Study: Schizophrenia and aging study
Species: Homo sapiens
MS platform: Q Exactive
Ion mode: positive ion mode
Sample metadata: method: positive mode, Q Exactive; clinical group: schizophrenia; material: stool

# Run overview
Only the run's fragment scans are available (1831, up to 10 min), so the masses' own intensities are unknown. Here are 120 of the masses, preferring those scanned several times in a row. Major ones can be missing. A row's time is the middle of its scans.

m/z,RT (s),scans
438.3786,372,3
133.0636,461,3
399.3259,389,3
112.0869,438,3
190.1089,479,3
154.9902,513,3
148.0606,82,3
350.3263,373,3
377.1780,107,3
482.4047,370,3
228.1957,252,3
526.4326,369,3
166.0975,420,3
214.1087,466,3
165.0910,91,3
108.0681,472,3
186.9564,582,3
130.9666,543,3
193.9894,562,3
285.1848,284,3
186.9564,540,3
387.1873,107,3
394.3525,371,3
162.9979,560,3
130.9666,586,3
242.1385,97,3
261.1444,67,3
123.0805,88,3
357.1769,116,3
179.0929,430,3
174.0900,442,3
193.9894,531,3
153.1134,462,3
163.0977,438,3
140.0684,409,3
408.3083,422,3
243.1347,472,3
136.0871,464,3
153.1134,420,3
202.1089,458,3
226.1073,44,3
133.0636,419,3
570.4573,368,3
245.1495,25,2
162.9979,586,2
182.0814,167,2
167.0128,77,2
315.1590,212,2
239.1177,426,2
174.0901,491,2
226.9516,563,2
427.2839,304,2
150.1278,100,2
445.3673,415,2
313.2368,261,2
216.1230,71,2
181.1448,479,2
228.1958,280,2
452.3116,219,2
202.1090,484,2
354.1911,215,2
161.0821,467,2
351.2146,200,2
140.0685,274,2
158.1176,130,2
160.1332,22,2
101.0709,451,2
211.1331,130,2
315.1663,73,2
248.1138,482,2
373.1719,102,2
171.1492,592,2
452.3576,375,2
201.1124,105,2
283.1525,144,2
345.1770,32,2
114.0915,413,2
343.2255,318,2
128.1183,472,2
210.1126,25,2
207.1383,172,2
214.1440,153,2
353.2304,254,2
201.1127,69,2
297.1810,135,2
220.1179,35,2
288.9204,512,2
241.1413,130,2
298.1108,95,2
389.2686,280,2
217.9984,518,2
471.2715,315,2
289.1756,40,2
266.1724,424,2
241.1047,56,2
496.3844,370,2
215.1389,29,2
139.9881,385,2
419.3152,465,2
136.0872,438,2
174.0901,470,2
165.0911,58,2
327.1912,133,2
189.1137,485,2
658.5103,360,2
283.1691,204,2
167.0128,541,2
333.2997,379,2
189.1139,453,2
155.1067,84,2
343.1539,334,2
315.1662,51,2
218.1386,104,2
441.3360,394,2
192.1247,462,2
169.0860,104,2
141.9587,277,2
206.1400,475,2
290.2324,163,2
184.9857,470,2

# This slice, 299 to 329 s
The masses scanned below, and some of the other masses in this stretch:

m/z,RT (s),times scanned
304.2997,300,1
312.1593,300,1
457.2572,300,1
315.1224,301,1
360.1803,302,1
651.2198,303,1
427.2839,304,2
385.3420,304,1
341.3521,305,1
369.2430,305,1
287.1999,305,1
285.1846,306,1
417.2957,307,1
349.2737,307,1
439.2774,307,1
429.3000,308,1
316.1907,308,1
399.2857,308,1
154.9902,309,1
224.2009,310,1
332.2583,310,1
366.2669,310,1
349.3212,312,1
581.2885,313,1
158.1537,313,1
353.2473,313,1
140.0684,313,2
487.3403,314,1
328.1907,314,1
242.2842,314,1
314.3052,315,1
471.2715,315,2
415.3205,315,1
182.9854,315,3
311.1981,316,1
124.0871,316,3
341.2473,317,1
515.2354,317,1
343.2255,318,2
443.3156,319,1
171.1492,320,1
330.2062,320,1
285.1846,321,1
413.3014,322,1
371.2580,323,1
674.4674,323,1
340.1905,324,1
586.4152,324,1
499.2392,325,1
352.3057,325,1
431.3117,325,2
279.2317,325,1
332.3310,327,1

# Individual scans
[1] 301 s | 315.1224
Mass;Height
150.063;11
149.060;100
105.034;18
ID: Likely Diethylene glycol dibenzoate, O=C(OCCOCCOC(=O)c1ccccc1)c1ccccc1 (C18H18O5, [M+H]+). Estimated probability 0.84.
Structure candidates for C18H18O5 [M+H]+, most likely first:
- Diethylene glycol dibenzoate, O=C(OCCOCCOC(=O)c1ccccc1)c1ccccc1: 84%
- other: 16%

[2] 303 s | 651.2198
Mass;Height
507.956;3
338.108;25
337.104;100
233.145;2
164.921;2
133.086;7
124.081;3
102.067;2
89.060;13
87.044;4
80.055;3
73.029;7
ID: Comes out with scan 1, and the two masses fit one molecule, C18H18O5, as [M+H]+ there and [2M+Na]+ here. The ion is then C36H36NaO10+.

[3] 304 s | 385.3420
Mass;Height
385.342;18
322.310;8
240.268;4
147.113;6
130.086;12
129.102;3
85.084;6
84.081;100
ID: C22H45N2O3+; most likely C22H44N2O3 as [M+H]+. No structure assigned. Estimated probability 0.98. Class: Carboxylic acids and derivatives.
Structure candidates for C22H44N2O3 [M+H]+, most likely first:
- 2-amino-6-(hexadecanoylamino)hexanoic acid, CCCCCCCCCCCCCCCC(=O)NCCCCC(N)C(=O)O: 18%
- Lys-C16:0, CCCCCCCCCCCCCCCC(=O)NC(CCCCN)C(=O)O: 12%
- other: 70%

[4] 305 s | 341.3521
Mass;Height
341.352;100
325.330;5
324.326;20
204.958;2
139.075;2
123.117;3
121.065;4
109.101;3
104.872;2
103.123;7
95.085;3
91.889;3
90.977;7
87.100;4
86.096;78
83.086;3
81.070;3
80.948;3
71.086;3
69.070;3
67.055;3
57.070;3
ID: C21H45N2O+; most likely C21H44N2O as [M+H]+. No structure assigned. Estimated probability 0.96.
Structure candidates for C21H44N2O [M+H]+, most likely first:
- N-(5-aminopentyl)hexadecanamide, CCCCCCCCCCCCCCCC(=O)NCCCCCN (in silico): 11%
- other: 89%

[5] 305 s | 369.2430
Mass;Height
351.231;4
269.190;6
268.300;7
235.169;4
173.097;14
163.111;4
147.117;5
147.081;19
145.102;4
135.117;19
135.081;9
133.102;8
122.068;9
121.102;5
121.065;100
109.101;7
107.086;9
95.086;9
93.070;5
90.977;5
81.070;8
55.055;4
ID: C24H33O3+; most likely C24H32O3 as [M+H]+. No structure assigned. Estimated probability 0.72. Class: Steroids and steroid derivatives.
Structure candidates for C24H32O3 [M+H]+, most likely first:
- C=C(C)C(=O)OC1(C)CCC2C3CCC4=CC(=O)C=CC4(C)C3CCC21C: 6%
- C=CCC1CC2=CC(=O)C=CC2(C)C2CCC3(C)C(OC(C)=O)CCC3C12: 4%
- other: 90%

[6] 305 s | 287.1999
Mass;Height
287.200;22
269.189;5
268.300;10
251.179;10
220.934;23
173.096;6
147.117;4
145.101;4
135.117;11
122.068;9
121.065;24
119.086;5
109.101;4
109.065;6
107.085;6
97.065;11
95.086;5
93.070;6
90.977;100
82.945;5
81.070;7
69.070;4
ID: Best ion formula, uncertain: C19H27O2+. May be an in-source fragment. Much of the strong signal is not assigned to this ion.

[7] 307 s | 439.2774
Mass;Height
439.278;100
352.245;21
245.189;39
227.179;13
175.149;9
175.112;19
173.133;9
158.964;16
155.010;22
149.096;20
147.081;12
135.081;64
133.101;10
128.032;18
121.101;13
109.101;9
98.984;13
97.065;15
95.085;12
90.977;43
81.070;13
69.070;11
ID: C21H40N2NaO6+; most likely C21H40N2O6 as [M+Na]+. No structure assigned. A better scan would help confirm this. Estimated probability 0.89.

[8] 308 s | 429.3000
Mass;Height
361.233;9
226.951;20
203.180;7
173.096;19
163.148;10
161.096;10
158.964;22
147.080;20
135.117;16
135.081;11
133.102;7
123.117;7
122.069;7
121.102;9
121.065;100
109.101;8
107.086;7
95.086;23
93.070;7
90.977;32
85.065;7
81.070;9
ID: C27H41O4+; most likely C27H40O4 as [M+H]+. No structure assigned. Estimated probability 0.94.
Structure candidates for C27H40O4 [M+H]+, most likely first:
- CC(CCC(O)C(C)C(=O)O)C1CCC2C3CCC4=CC(=O)C=CC4(C)C3CCC12C: 44%
- CC(CCC(O)C(C)C1CCC2C3CCC4=CC(=O)C=CC4(C)C3CCC12C)C(=O)O (in silico): 4%
- other: 52%

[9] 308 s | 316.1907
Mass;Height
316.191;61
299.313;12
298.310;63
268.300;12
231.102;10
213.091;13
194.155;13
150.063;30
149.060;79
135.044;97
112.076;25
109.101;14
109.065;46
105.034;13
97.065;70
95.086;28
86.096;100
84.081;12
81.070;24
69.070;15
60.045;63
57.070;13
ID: C19H26NO3+; most likely C19H25NO3 as [M+H]+. No structure assigned. Estimated probability 0.95.
Structure candidates for C19H25NO3 [M+H]+, most likely first:
- piperettine, O=C(CCCCC=Cc1ccc2c(c1)OCO2)N1CCCCC1: 18%
- other: 82%

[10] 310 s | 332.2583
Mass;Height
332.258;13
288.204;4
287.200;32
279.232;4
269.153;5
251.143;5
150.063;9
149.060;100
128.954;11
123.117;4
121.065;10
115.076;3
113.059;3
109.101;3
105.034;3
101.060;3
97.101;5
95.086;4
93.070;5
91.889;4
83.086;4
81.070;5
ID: Ion formula C21H34NO2+; adduct and structure open. Estimated probability 0.91.

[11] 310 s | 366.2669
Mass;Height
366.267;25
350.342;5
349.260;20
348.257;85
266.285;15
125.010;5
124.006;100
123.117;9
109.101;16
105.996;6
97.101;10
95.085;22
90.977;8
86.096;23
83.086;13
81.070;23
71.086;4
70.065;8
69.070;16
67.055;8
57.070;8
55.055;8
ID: C18H40NO4S+; most likely C18H39NO4S as [M+H]+. No structure assigned. Estimated probability 0.95. Class: Organic sulfonic acids and derivatives.
Structure candidates for C18H39NO4S [M+H]+, most likely first:
- 2-amino-3-hydroxy-octadecane-1-sulfonate, CCCCCCCCCCCCCCCC(O)C(N)CS(=O)(=O)O: 49%
- other: 51%

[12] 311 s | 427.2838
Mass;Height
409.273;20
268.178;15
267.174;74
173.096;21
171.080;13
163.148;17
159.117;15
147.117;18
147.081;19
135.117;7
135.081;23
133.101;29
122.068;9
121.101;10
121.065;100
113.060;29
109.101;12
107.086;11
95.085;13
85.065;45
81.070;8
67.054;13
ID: C27H39O4+; most likely C27H38O4 as [M+H]+. No structure assigned. Estimated probability 0.95. Class: Steroids and steroid derivatives.

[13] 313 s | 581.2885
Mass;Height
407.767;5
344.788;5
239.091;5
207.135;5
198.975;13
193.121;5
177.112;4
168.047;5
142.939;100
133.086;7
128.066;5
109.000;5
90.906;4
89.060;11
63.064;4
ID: By mass alone: 133.086 C6H13O3+, 89.060 C4H9O2+.

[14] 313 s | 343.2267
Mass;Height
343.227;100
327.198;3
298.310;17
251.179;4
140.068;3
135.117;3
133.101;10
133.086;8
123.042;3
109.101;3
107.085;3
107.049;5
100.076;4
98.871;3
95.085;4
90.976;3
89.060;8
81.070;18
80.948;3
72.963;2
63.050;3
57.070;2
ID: Ion formula C22H31O3+; adduct and structure open. Estimated probability 0.92.

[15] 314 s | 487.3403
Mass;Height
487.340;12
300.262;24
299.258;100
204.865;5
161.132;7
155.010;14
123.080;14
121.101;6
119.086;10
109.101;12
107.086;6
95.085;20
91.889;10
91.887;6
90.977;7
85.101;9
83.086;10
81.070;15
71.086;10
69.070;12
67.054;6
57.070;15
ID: By mass alone: 123.080 C8H11O+, 95.085 C7H11+, 81.070 C6H9+, 69.070 C5H9+, 57.070 C4H9+. Ranked ion formulas (unconfirmed): C30H47O5+ 0.10.

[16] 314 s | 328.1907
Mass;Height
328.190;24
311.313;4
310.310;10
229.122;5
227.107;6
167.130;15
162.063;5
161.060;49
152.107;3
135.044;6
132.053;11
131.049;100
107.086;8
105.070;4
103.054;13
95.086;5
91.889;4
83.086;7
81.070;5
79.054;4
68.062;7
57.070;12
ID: Ion formula C20H26NO3+; adduct and structure open. Estimated probability 1.00. Class: Benzodioxoles.

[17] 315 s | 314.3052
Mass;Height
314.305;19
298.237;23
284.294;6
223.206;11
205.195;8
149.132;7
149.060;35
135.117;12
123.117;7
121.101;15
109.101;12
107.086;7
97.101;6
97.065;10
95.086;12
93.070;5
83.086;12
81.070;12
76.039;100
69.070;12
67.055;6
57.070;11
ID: C19H40NO2+; most likely C19H39NO2 as [M+H]+. No structure assigned. Estimated probability 0.77.

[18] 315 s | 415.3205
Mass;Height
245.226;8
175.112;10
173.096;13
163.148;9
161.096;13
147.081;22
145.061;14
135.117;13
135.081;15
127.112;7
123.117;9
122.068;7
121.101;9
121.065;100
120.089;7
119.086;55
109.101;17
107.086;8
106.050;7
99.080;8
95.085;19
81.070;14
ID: Ion formula C27H43O3+; adduct and structure open. Estimated probability 1.00.

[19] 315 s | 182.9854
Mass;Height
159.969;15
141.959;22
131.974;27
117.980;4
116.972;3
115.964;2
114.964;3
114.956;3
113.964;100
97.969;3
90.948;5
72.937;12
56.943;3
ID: Likely inorganic or metal-containing ion. Estimated probability 0.80.

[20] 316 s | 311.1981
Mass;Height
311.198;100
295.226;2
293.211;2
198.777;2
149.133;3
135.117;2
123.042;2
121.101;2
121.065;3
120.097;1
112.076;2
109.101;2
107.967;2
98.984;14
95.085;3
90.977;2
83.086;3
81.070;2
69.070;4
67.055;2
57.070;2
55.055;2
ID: By mass alone: 149.133 C11H17+, 121.065 C8H9O+, 95.085 C7H11+, 83.086 C6H11+, 69.070 C5H9+.

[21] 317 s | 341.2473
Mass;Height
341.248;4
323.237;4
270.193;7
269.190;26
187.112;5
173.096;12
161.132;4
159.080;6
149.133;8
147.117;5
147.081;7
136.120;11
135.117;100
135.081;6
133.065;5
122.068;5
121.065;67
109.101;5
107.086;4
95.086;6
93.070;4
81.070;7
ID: Ion formula C23H33O2+; adduct and structure open. Estimated probability 1.00.

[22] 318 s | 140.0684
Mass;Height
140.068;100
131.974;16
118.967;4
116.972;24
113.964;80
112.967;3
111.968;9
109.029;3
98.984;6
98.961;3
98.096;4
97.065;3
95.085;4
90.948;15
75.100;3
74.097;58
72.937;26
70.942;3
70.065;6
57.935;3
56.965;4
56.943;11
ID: By mass alone: 70.065 C4H8N+.

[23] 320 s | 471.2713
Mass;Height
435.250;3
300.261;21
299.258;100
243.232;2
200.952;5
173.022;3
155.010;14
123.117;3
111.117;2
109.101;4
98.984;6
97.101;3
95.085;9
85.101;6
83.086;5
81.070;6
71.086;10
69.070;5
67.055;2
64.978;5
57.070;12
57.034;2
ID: [M+H]+ of LPG 15:0, C21H43O9P. Estimated probability 0.92.

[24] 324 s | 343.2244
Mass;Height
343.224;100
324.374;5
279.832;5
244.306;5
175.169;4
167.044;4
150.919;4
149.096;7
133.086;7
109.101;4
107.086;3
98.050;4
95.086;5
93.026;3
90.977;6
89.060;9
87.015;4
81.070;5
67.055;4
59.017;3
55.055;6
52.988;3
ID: Best ion formula, uncertain: C20H32NaO3+. A better scan would help confirm this. Estimated probability 0.69.

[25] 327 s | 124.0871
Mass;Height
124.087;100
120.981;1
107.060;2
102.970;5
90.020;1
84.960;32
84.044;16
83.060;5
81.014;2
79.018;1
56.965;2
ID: Best ion formula, uncertain: C6H10N3+. The call may need more than this one scan.

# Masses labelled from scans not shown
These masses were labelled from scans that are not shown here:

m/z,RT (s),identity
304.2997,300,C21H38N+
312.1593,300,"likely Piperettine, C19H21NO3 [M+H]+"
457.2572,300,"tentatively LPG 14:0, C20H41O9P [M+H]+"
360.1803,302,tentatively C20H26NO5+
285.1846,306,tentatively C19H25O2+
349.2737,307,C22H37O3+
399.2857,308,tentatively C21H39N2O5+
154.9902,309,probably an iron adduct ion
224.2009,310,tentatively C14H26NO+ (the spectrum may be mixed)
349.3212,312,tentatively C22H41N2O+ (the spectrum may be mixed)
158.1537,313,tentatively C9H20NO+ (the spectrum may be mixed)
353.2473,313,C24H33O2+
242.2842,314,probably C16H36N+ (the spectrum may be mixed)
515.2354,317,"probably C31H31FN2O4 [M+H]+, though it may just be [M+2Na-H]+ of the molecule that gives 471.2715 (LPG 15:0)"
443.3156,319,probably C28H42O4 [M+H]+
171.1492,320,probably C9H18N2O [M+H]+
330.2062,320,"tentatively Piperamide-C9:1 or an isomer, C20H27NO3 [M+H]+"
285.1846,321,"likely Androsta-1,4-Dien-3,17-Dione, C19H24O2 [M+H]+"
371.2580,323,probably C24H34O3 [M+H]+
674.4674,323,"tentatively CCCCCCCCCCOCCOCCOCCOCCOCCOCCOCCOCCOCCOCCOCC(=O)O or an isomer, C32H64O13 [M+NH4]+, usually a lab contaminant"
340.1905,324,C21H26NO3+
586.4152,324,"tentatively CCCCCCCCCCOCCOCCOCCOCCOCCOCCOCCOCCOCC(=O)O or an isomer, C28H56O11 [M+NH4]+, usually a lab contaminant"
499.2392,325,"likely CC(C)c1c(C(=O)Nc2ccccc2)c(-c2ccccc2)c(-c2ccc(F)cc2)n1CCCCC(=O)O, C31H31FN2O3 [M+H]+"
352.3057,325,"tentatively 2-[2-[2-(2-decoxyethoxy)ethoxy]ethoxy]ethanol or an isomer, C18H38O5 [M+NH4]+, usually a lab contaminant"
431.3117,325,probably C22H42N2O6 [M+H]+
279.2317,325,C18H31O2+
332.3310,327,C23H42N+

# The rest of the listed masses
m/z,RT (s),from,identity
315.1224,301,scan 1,"likely Diethylene glycol dibenzoate, C18H18O5 [M+H]+, usually a lab contaminant"
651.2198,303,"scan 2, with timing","probably [2M+Na]+ of the molecule that gives 315.1224 (likely Diethylene glycol dibenzoate), usually a lab contaminant"
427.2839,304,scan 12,probably C27H38O4 [M+H]+
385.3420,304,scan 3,probably C22H44N2O3 [M+H]+
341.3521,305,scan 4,probably C21H44N2O [M+H]+
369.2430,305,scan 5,probably C24H32O3 [M+H]+
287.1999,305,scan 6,tentatively C19H27O2+ (the spectrum may be mixed)
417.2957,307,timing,probably [M+H]+ of the molecule that gives 439.2774 (C21H40N2O6)
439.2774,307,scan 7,probably C21H40N2O6 [M+Na]+
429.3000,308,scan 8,probably C27H40O4 [M+H]+
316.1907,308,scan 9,probably C19H25NO3 [M+H]+
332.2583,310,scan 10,C21H34NO2+
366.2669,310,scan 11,probably C18H39NO4S [M+H]+
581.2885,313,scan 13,unknown
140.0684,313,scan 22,unknown
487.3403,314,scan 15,unknown
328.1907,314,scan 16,C20H26NO3+
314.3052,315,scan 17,probably C19H39NO2 [M+H]+
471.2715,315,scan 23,"LPG 15:0, C21H43O9P [M+H]+"
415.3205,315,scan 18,C27H43O3+
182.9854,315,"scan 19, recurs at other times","probably an inorganic or metal-containing ion (perhaps background, or a peak's tail)"
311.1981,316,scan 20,unknown
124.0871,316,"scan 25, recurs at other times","tentatively C6H10N3+ (perhaps background, or a peak's tail)"
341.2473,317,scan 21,C23H33O2+
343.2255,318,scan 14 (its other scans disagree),C22H31O3+
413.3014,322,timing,probably [M+H-H2O]+ of the molecule that gives 431.3117 (C22H42N2O6)

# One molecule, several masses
- At 301 s, 2 masses probably come from one molecule, likely Diethylene glycol dibenzoate (C18H18O5), usually a lab contaminant: 315.1224 [M+H]+ and 651.2198 [2M+Na]+.
- At 307 s, 2 masses probably come from one molecule, C21H40N2O6: 439.2774 [M+Na]+ and 417.2957 [M+H]+.
- At 325 s, 2 masses probably come from one molecule, C22H42N2O6: 431.3117 [M+H]+ and 413.3014 [M+H-H2O]+.